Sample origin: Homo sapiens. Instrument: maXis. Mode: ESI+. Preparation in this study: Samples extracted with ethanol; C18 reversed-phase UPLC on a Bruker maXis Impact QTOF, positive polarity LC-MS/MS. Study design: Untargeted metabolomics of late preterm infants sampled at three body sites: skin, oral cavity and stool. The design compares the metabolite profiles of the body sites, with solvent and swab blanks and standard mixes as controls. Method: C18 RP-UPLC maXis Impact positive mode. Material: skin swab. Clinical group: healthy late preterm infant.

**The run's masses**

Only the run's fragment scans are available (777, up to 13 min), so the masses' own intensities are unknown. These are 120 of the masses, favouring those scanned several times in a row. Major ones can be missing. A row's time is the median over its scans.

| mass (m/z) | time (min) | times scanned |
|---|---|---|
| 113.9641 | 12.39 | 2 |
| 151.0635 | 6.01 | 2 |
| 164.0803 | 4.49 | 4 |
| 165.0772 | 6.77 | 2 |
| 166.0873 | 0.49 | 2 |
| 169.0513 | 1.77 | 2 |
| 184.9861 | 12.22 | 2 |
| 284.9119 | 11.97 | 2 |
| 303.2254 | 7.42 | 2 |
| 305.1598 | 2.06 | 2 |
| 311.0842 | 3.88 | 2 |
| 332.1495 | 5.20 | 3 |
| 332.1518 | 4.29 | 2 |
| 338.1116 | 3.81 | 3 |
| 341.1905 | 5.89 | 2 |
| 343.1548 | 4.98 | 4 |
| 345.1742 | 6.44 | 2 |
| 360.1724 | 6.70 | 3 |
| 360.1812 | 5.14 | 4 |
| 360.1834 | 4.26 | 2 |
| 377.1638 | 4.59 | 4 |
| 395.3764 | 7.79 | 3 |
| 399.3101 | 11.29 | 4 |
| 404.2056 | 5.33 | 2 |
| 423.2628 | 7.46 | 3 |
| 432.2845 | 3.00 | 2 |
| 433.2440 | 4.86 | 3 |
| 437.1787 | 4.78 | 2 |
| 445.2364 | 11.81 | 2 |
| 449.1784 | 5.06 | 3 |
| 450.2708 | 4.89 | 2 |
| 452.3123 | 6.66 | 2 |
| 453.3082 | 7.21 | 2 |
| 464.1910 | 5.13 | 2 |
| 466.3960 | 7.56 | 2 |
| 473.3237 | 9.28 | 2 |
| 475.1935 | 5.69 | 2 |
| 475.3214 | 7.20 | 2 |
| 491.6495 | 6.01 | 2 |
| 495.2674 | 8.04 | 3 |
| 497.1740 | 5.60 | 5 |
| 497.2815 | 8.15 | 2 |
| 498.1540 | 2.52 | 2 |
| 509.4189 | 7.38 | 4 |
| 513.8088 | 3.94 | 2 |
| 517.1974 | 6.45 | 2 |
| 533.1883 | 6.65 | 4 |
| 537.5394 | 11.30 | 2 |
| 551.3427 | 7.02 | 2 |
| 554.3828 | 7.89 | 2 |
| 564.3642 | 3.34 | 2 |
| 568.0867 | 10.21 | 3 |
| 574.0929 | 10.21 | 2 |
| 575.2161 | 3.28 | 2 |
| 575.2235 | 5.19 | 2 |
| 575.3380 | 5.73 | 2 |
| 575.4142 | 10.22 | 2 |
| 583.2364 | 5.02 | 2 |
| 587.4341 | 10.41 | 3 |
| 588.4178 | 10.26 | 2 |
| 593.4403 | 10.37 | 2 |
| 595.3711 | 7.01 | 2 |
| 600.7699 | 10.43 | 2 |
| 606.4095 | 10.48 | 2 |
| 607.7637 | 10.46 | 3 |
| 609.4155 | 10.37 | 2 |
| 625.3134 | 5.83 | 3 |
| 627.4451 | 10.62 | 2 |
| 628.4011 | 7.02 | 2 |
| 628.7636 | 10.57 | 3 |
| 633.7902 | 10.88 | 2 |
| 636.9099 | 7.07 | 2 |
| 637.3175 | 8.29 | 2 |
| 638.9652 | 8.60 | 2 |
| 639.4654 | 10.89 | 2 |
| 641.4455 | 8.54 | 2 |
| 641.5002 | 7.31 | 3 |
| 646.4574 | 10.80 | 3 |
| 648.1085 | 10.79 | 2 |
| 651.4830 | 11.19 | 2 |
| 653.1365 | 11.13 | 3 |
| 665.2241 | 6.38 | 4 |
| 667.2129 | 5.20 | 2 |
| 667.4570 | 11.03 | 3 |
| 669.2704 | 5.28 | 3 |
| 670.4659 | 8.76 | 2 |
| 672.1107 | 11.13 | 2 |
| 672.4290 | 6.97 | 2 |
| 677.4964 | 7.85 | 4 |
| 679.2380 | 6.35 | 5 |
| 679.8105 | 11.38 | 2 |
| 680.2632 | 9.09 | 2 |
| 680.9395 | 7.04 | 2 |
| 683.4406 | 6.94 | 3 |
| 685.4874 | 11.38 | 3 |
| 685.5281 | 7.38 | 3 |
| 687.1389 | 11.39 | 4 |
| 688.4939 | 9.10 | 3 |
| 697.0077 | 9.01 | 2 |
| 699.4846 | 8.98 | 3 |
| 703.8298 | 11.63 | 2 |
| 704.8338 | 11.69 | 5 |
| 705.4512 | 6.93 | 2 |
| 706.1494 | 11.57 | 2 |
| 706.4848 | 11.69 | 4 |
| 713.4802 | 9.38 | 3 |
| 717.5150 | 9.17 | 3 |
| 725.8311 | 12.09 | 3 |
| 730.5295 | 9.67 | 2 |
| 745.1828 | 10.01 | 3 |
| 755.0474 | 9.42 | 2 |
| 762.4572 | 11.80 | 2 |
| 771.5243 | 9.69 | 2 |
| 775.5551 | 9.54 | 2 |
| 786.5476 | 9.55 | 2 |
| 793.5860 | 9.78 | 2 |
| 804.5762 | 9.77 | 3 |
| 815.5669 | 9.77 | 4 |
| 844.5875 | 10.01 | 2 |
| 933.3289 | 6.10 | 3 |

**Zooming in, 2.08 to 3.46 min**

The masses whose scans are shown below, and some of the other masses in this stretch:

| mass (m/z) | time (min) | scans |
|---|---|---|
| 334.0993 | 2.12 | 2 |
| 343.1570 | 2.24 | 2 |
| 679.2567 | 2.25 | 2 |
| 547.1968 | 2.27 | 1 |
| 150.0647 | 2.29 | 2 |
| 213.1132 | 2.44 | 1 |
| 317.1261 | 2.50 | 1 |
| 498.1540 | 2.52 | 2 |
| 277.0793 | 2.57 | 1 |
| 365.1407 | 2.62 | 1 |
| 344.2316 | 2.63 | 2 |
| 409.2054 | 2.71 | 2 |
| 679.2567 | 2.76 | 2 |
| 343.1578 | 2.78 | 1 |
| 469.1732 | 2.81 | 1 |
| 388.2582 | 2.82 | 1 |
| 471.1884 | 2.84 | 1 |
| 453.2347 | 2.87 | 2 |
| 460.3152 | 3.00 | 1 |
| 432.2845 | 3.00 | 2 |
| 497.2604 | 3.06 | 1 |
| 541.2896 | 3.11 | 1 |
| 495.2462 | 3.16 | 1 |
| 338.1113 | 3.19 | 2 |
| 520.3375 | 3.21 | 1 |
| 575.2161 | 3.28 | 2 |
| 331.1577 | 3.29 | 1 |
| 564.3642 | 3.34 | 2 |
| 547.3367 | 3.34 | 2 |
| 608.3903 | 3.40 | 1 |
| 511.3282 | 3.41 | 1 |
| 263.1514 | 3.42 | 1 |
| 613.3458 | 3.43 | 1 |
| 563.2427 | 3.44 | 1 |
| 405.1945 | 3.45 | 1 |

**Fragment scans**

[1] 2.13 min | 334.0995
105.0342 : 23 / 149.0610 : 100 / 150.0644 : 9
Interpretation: Unknown.

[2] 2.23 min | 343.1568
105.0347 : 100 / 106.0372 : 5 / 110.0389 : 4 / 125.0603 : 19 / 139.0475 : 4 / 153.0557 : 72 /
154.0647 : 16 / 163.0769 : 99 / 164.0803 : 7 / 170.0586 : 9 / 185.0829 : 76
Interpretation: Likely Di(propylene glycol) dibenzoate, CC(COCC(C)OC(=O)c1ccccc1)OC(=O)c1ccccc1 or a close isomer (C20H22O5, [M+H]+).
Structure candidates for C20H22O5 [M+H]+, most likely first:
Di(propylene glycol) dibenzoate, CC(COCC(C)OC(=O)c1ccccc1)OC(=O)c1ccccc1: 0.41
2-(2-benzoyloxypropoxy)propyl benzoate, CC(COC(=O)c1ccccc1)OCC(C)OC(=O)c1ccccc1: 0.19
3-(3-benzoyloxypropoxy)propyl benzoate, O=C(OCCCOCCCOC(=O)c1ccccc1)c1ccccc1: 0.09
2-(1-benzoyloxypropan-2-yloxy)propyl benzoate, CC(COC(=O)c1ccccc1)OC(C)COC(=O)c1ccccc1: 0.07
something else: 0.24
Peaks:
m/z 105.0347 C7H5O+
m/z 125.0603 C7H9O2+
m/z 153.0557 C8H9O3+
m/z 163.0769 C10H11O2+
m/z 185.0829 C9H13O4+

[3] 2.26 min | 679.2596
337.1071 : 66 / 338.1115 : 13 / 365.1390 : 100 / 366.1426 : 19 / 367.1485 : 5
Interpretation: Tentative formulas, best first: C33H43O15+, score 0.50.

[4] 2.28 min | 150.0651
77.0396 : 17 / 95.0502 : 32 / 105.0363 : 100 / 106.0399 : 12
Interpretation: Tentative composition C7H8N3O+. This scan alone may not settle the call. Some main peaks are unassigned, so the spectrum may be mixed.

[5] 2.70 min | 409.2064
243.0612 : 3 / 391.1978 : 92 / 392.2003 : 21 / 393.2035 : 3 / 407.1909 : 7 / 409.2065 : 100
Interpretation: Tentative formulas, best first: C18H33O10+, score 0.64; C23H29N4OS+, score 0.22; C17H30N4NaO6+, score 0.13. The first would be C18H32O10 as [M+H]+. Precursor loses H2O to 391.1978.

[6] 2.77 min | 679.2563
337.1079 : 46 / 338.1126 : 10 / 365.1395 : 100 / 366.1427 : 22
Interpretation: Tentative formulas, best first: C33H43O15+, score 0.27.

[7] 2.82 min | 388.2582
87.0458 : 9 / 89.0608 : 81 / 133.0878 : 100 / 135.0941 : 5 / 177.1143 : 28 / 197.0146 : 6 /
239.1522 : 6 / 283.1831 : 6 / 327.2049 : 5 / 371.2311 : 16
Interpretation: [M+NH4]+ of C16H34O9, probably Octaethylene glycol, OCCOCCOCCOCCOCCOCCOCCOCCO. Class: Organooxygen compounds.
Structure candidates for C16H34O9 [M+NH4]+, most likely first:
Octaethylene glycol, OCCOCCOCCOCCOCCOCCOCCOCCO: 0.89
something else: 0.11
Peaks:
m/z 87.0458 C4H7O2+
m/z 89.0608 C4H9O2+ (*CCOCCO)
m/z 133.0878 C6H13O3+ (*CCOCCOCCO)
m/z 177.1143 C8H17O4+ (*CCOCCOCCOCCO)
m/z 327.2049 C14H31O8+ (*OCCOCCOCCOCCOCCOCCOCCO)
m/z 371.2311 C16H35O9+ loss of NH3

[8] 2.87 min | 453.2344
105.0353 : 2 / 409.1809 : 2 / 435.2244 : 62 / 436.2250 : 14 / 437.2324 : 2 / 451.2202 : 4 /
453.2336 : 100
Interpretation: Likely formula C19H34N4O7 ([M+Na]+, ion C19H34N4NaO7+). This ion alone may not settle the call.
Peaks:
m/z 435.2244 C19H32N4NaO6+ loss of H2O
m/z 453.2336 precursor

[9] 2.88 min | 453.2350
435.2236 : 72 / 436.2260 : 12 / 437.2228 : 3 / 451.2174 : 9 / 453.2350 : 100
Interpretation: Likely formula C19H34N4O7 ([M+Na]+, ion C19H34N4NaO7+). This ion alone may not settle the call.
Peaks:
m/z 435.2236 C19H32N4NaO6+ loss of H2O
m/z 453.2350 precursor

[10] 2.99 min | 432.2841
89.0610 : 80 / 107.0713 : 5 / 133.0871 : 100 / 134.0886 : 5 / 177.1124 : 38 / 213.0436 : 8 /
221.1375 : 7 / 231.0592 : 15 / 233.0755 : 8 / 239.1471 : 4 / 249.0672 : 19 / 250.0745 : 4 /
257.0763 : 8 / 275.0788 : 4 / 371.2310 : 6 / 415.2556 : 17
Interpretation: [M+NH4]+ of C18H38O10, probably Nonaethylene glycol, OCCOCCOCCOCCOCCOCCOCCOCCOCCO. Class: Organooxygen compounds.
Structure candidates for C18H38O10 [M+NH4]+, most likely first:
Nonaethylene glycol, OCCOCCOCCOCCOCCOCCOCCOCCOCCO: 0.89
something else: 0.11
Peaks:
m/z 89.0610 C4H9O2+ (*CCOCCO)
m/z 107.0713 C4H11O3+ (*OCCOCCO)
m/z 133.0871 C6H13O3+ (*CCOCCOCCO)
m/z 177.1124 C8H17O4+ (*CCOCCOCCOCCO)
m/z 221.1375 C10H21O5+ (*CCOCCOCCOCCOCCO)
m/z 239.1471 C10H23O6+ (*OCCOCCOCCOCCOCCO)
m/z 371.2310 C16H35O9+ (*OCCOCCOCCOCCOCCOCCOCCOCCO)
m/z 415.2556 C18H39O10+ loss of NH3

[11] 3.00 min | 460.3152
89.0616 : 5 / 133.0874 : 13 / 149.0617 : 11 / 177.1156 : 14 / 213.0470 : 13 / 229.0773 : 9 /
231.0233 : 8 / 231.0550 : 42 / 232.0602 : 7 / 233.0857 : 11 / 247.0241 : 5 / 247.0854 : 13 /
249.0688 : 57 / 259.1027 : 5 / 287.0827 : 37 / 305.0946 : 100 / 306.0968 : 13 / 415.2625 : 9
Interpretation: Tentative composition C20H46NO10+. This scan alone may not settle the call. Some main peaks are unassigned, so the spectrum may be mixed.

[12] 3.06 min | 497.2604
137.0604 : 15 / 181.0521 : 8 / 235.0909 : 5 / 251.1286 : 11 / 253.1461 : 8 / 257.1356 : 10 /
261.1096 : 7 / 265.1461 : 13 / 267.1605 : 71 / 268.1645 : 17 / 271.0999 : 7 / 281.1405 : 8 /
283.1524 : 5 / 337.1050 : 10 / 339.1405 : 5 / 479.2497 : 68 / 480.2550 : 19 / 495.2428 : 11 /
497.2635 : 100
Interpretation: Tentative formulas, best first: C32H34FN2O2+, score 0.83; C23H37N4O8+, score 0.12. The first would be C32H33FN2O2 as [M+H]+. Under C32H34FN2O2+: fragment formulas: 479.2497 C32H32FN2O+, 339.1405 C24H19O2+, 337.1050 C24H14FO+, 283.1524 C19H20FO+, 261.1096 C19H14F+, 137.0604 C8H9O2+. Precursor loses H2O to 479.2497.

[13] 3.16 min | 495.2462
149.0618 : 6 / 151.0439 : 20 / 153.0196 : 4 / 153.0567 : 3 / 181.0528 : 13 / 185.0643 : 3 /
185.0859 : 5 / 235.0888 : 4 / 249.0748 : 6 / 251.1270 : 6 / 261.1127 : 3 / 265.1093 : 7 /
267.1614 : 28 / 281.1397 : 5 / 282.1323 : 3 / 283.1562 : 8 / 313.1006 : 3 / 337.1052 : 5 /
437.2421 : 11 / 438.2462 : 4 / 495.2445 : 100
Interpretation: Tentative composition C20H40NaO12+. This scan alone may not settle the call.
Peaks:
m/z 149.0618 C9H9O2+
m/z 153.0196 C7H5O4+
m/z 153.0567 C8H9O3+
m/z 185.0643 C5H13O7+
m/z 265.1093 C14H17O5+
m/z 267.1614 C15H23O4+
m/z 437.2421 C20H37O10+
m/z 495.2445 precursor

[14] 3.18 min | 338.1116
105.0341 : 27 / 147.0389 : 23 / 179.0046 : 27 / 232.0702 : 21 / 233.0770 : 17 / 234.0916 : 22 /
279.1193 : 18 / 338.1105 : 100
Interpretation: [M+Na]+ of C18H18O5; best candidate, uncertain: Diethylene glycol dibenzoate, O=C(OCCOCCOC(=O)c1ccccc1)c1ccccc1. What was isolated is the M+1 isotope of that ion.

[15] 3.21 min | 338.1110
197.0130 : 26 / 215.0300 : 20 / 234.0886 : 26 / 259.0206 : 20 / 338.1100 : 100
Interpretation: [M+Na]+ of C18H18O5; best candidate, uncertain: Diethylene glycol dibenzoate, O=C(OCCOCCOC(=O)c1ccccc1)c1ccccc1. What was isolated is the M+1 isotope of that ion.

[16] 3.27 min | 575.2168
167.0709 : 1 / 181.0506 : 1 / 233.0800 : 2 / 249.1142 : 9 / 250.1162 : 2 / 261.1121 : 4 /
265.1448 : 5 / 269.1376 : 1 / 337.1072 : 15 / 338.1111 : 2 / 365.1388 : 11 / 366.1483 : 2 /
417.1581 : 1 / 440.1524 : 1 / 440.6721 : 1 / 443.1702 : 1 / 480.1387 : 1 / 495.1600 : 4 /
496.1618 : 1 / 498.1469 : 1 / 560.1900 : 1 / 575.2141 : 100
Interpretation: Likely Lyoniside, COc1cc(C2c3c(cc(OC)c(O)c3OC)CC(CO)C2COC2OCC(O)C(O)C2O)cc(OC)c1O or a close isomer (C27H36O12, [M+Na]+). This scan alone may not settle the call.
Structure candidates for C27H36O12 [M+Na]+, most likely first:
Lyoniside, COc1cc(C2c3c(cc(OC)c(O)c3OC)CC(CO)C2COC2OCC(O)C(O)C2O)cc(OC)c1O: 0.21
COc1cc(C2c3c(cc(OC)c(OC4OCC(O)C(O)C4O)c3OC)CC(CO)C2CO)cc(OC)c1O: 0.04
something else: 0.75
Peaks:
m/z 167.0709 C9H11O3+
m/z 181.0506 C9H9O4+
m/z 249.1142 C14H17O4+
m/z 265.1448 C15H21O4+
m/z 417.1581 C22H25O8+
m/z 575.2141 precursor

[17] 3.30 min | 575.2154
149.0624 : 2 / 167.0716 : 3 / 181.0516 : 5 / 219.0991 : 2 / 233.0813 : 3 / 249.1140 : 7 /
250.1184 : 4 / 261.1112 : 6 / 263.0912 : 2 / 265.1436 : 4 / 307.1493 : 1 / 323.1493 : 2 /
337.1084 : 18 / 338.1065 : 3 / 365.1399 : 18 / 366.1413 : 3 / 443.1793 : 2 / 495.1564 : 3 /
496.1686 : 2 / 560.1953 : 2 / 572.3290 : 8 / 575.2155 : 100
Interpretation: Likely Lyoniside, COc1cc(C2c3c(cc(OC)c(O)c3OC)CC(CO)C2COC2OCC(O)C(O)C2O)cc(OC)c1O or a close isomer (C27H36O12, [M+Na]+). This scan alone may not settle the call.
Structure candidates for C27H36O12 [M+Na]+, most likely first:
Lyoniside, COc1cc(C2c3c(cc(OC)c(O)c3OC)CC(CO)C2COC2OCC(O)C(O)C2O)cc(OC)c1O: 0.21
COc1cc(C2c3c(cc(OC)c(OC4OCC(O)C(O)C4O)c3OC)CC(CO)C2CO)cc(OC)c1O: 0.04
something else: 0.75
Peaks:
m/z 167.0716 C9H11O3+
m/z 181.0516 C9H9O4+
m/z 219.0991 C11H16NaO3+
m/z 249.1140 C14H17O4+
m/z 495.1564 C23H27O12+ loss of C4H9Na
m/z 575.2155 precursor

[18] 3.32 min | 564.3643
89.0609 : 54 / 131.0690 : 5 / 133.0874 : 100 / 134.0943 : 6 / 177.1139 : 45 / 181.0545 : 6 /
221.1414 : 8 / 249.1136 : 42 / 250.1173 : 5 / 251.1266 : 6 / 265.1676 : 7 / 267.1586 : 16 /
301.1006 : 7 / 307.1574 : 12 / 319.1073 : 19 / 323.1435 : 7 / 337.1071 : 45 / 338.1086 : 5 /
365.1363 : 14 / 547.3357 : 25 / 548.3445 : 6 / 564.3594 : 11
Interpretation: [M+NH4]+ of C24H50O13, probably dodecaethylene glycol, OCCOCCOCCOCCOCCOCCOCCOCCOCCOCCOCCOCCO. Class: Organooxygen compounds.
Structure candidates for C24H50O13 [M+NH4]+, most likely first:
dodecaethylene glycol, OCCOCCOCCOCCOCCOCCOCCOCCOCCOCCOCCOCCO: 0.75
something else: 0.25
Peaks:
m/z 89.0609 C4H9O2+ (*CCOCCO)
m/z 131.0690 C6H11O3+
m/z 133.0874 C6H13O3+ (*CCOCCOCCO)
m/z 177.1139 C8H17O4+ (*CCOCCOCCOCCO)
m/z 249.1136 C14H17O4+
m/z 251.1266 C14H19O4+
m/z 267.1586 C15H23O4+
m/z 547.3357 C24H51O13+ loss of NH3
m/z 564.3594 precursor

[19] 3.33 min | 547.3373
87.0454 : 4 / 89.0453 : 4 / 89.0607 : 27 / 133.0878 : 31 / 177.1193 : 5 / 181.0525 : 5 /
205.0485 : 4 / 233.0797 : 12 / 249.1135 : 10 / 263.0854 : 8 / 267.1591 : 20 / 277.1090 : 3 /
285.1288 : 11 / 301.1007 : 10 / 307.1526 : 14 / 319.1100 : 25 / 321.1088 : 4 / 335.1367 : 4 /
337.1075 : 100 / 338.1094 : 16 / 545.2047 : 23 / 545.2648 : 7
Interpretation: Comes out with scan 18, and together they fit one molecule, C24H50O13, as [M+NH4]+ there and [M+H]+ here. So this ion is probably C24H51O13+.

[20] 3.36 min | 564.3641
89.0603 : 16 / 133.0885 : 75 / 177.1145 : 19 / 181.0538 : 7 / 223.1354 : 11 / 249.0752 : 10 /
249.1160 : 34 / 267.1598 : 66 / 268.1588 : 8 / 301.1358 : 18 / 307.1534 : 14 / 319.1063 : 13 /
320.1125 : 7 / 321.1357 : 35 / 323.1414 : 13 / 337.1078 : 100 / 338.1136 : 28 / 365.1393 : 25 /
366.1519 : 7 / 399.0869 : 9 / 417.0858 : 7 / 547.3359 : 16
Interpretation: The ion is C24H54NO13+. Class: Organooxygen compounds.
Peaks:
m/z 89.0603 C4H9O2+
m/z 249.0752 C13H13O5+
m/z 267.1598 C15H23O4+
m/z 307.1534 C17H23O5+
m/z 547.3359 C24H51O13+ loss of NH3

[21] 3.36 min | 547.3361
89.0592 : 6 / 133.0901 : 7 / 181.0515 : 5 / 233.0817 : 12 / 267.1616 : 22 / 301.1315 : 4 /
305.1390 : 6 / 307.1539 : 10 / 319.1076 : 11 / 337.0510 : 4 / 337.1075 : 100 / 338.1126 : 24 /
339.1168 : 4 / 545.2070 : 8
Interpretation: Comes out with scan 18, and the two masses fit one molecule, C24H50O13, as [M+NH4]+ there and [M+H]+ here. That would make the ion C24H51O13+.

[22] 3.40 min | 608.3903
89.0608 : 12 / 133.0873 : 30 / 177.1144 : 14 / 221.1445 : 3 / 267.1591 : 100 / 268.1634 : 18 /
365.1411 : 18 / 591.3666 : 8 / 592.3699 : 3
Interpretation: [M+NH4]+ of C26H54O14; best candidate, uncertain: HO-PEG13-OH, OCCOCCOCCOCCOCCOCCOCCOCCOCCOCCOCCOCCOCCO. Class: Organooxygen compounds.
Structure candidates for C26H54O14 [M+NH4]+, most likely first:
HO-PEG13-OH, OCCOCCOCCOCCOCCOCCOCCOCCOCCOCCOCCOCCOCCO: 0.69
something else: 0.31
Peaks:
m/z 89.0608 C4H9O2+
m/z 133.0873 C6H13O3+
m/z 267.1591 C15H23O4+
m/z 591.3666 C26H55O14+ loss of NH3

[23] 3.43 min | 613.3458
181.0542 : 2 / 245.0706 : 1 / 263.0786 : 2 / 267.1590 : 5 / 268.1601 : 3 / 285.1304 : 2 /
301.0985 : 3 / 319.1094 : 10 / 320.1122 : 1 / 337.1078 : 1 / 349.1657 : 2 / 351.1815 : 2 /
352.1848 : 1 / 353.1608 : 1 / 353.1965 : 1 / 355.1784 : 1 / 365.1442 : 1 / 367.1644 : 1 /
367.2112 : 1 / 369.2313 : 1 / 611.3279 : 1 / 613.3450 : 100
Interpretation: Elutes with scan 22, and together they fit one molecule, C26H54O14, as [M+NH4]+ there and [M+Na]+ here. So this ion is probably C26H54NaO14+.

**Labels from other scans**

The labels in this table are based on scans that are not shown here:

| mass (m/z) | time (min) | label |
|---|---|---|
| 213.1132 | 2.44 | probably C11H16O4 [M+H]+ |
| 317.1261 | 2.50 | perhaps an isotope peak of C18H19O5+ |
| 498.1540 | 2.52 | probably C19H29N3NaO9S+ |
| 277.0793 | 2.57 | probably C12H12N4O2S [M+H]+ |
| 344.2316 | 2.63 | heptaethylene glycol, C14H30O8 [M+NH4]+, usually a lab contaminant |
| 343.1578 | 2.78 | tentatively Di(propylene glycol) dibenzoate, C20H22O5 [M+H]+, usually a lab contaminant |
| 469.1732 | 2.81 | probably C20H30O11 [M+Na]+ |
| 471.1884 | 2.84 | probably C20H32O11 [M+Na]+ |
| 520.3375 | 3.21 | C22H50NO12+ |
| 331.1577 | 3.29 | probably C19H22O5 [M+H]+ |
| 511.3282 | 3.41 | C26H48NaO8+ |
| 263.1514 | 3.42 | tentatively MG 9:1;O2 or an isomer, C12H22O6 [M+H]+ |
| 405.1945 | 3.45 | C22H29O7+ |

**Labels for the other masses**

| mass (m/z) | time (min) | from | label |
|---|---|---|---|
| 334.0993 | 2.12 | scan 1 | not assigned |
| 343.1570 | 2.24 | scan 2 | likely Di(propylene glycol) dibenzoate or an isomer, C20H22O5 [M+H]+, usually a lab contaminant |
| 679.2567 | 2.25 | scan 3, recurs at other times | not assigned (perhaps background, or a peak's tail) |
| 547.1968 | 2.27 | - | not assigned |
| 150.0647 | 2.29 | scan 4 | tentatively C7H8N3O+ (the spectrum may be mixed) |
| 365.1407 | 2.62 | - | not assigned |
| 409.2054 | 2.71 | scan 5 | not assigned |
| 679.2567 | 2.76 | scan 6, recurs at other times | not assigned (perhaps background, or a peak's tail) |
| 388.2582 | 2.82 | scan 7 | likely Octaethylene glycol, C16H34O9 [M+NH4]+, usually a lab contaminant |
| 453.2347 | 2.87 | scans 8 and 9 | probably C19H34N4O7 [M+Na]+ |
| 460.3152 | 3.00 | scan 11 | tentatively C20H46NO10+ (the spectrum may be mixed) |
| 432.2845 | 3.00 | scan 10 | likely Nonaethylene glycol, C18H38O10 [M+NH4]+, usually a lab contaminant |
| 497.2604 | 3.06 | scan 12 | not assigned |
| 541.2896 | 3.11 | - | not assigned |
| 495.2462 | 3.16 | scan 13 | tentatively C20H40NaO12+ |
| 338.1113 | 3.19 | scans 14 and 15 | perhaps an isotope peak of C18H18NaO5+ |
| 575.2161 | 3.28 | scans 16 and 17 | likely Lyoniside or an isomer, C27H36O12 [M+Na]+ |
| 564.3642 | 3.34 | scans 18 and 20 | likely dodecaethylene glycol, C24H50O13 [M+NH4]+, usually a lab contaminant |
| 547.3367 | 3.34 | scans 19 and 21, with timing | probably [M+H]+ of the molecule that gives 564.3642 (likely dodecaethylene glycol), usually a lab contaminant |
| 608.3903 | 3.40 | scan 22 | tentatively HO-PEG13-OH, C26H54O14 [M+NH4]+, usually a lab contaminant |
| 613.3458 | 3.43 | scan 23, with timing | probably [M+Na]+ of the molecule that gives 608.3903 (tentatively HO-PEG13-OH), usually a lab contaminant |
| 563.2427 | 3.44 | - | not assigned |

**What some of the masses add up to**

- At 3.34 min, 2 masses probably come from one molecule, likely dodecaethylene glycol (C24H50O13), usually a lab contaminant: 564.3642 [M+NH4]+ and 547.3367 [M+H]+.
- At 3.40 min, 2 masses probably come from one molecule, tentatively HO-PEG13-OH (C26H54O14), usually a lab contaminant: 608.3903 [M+NH4]+ and 613.3458 [M+Na]+.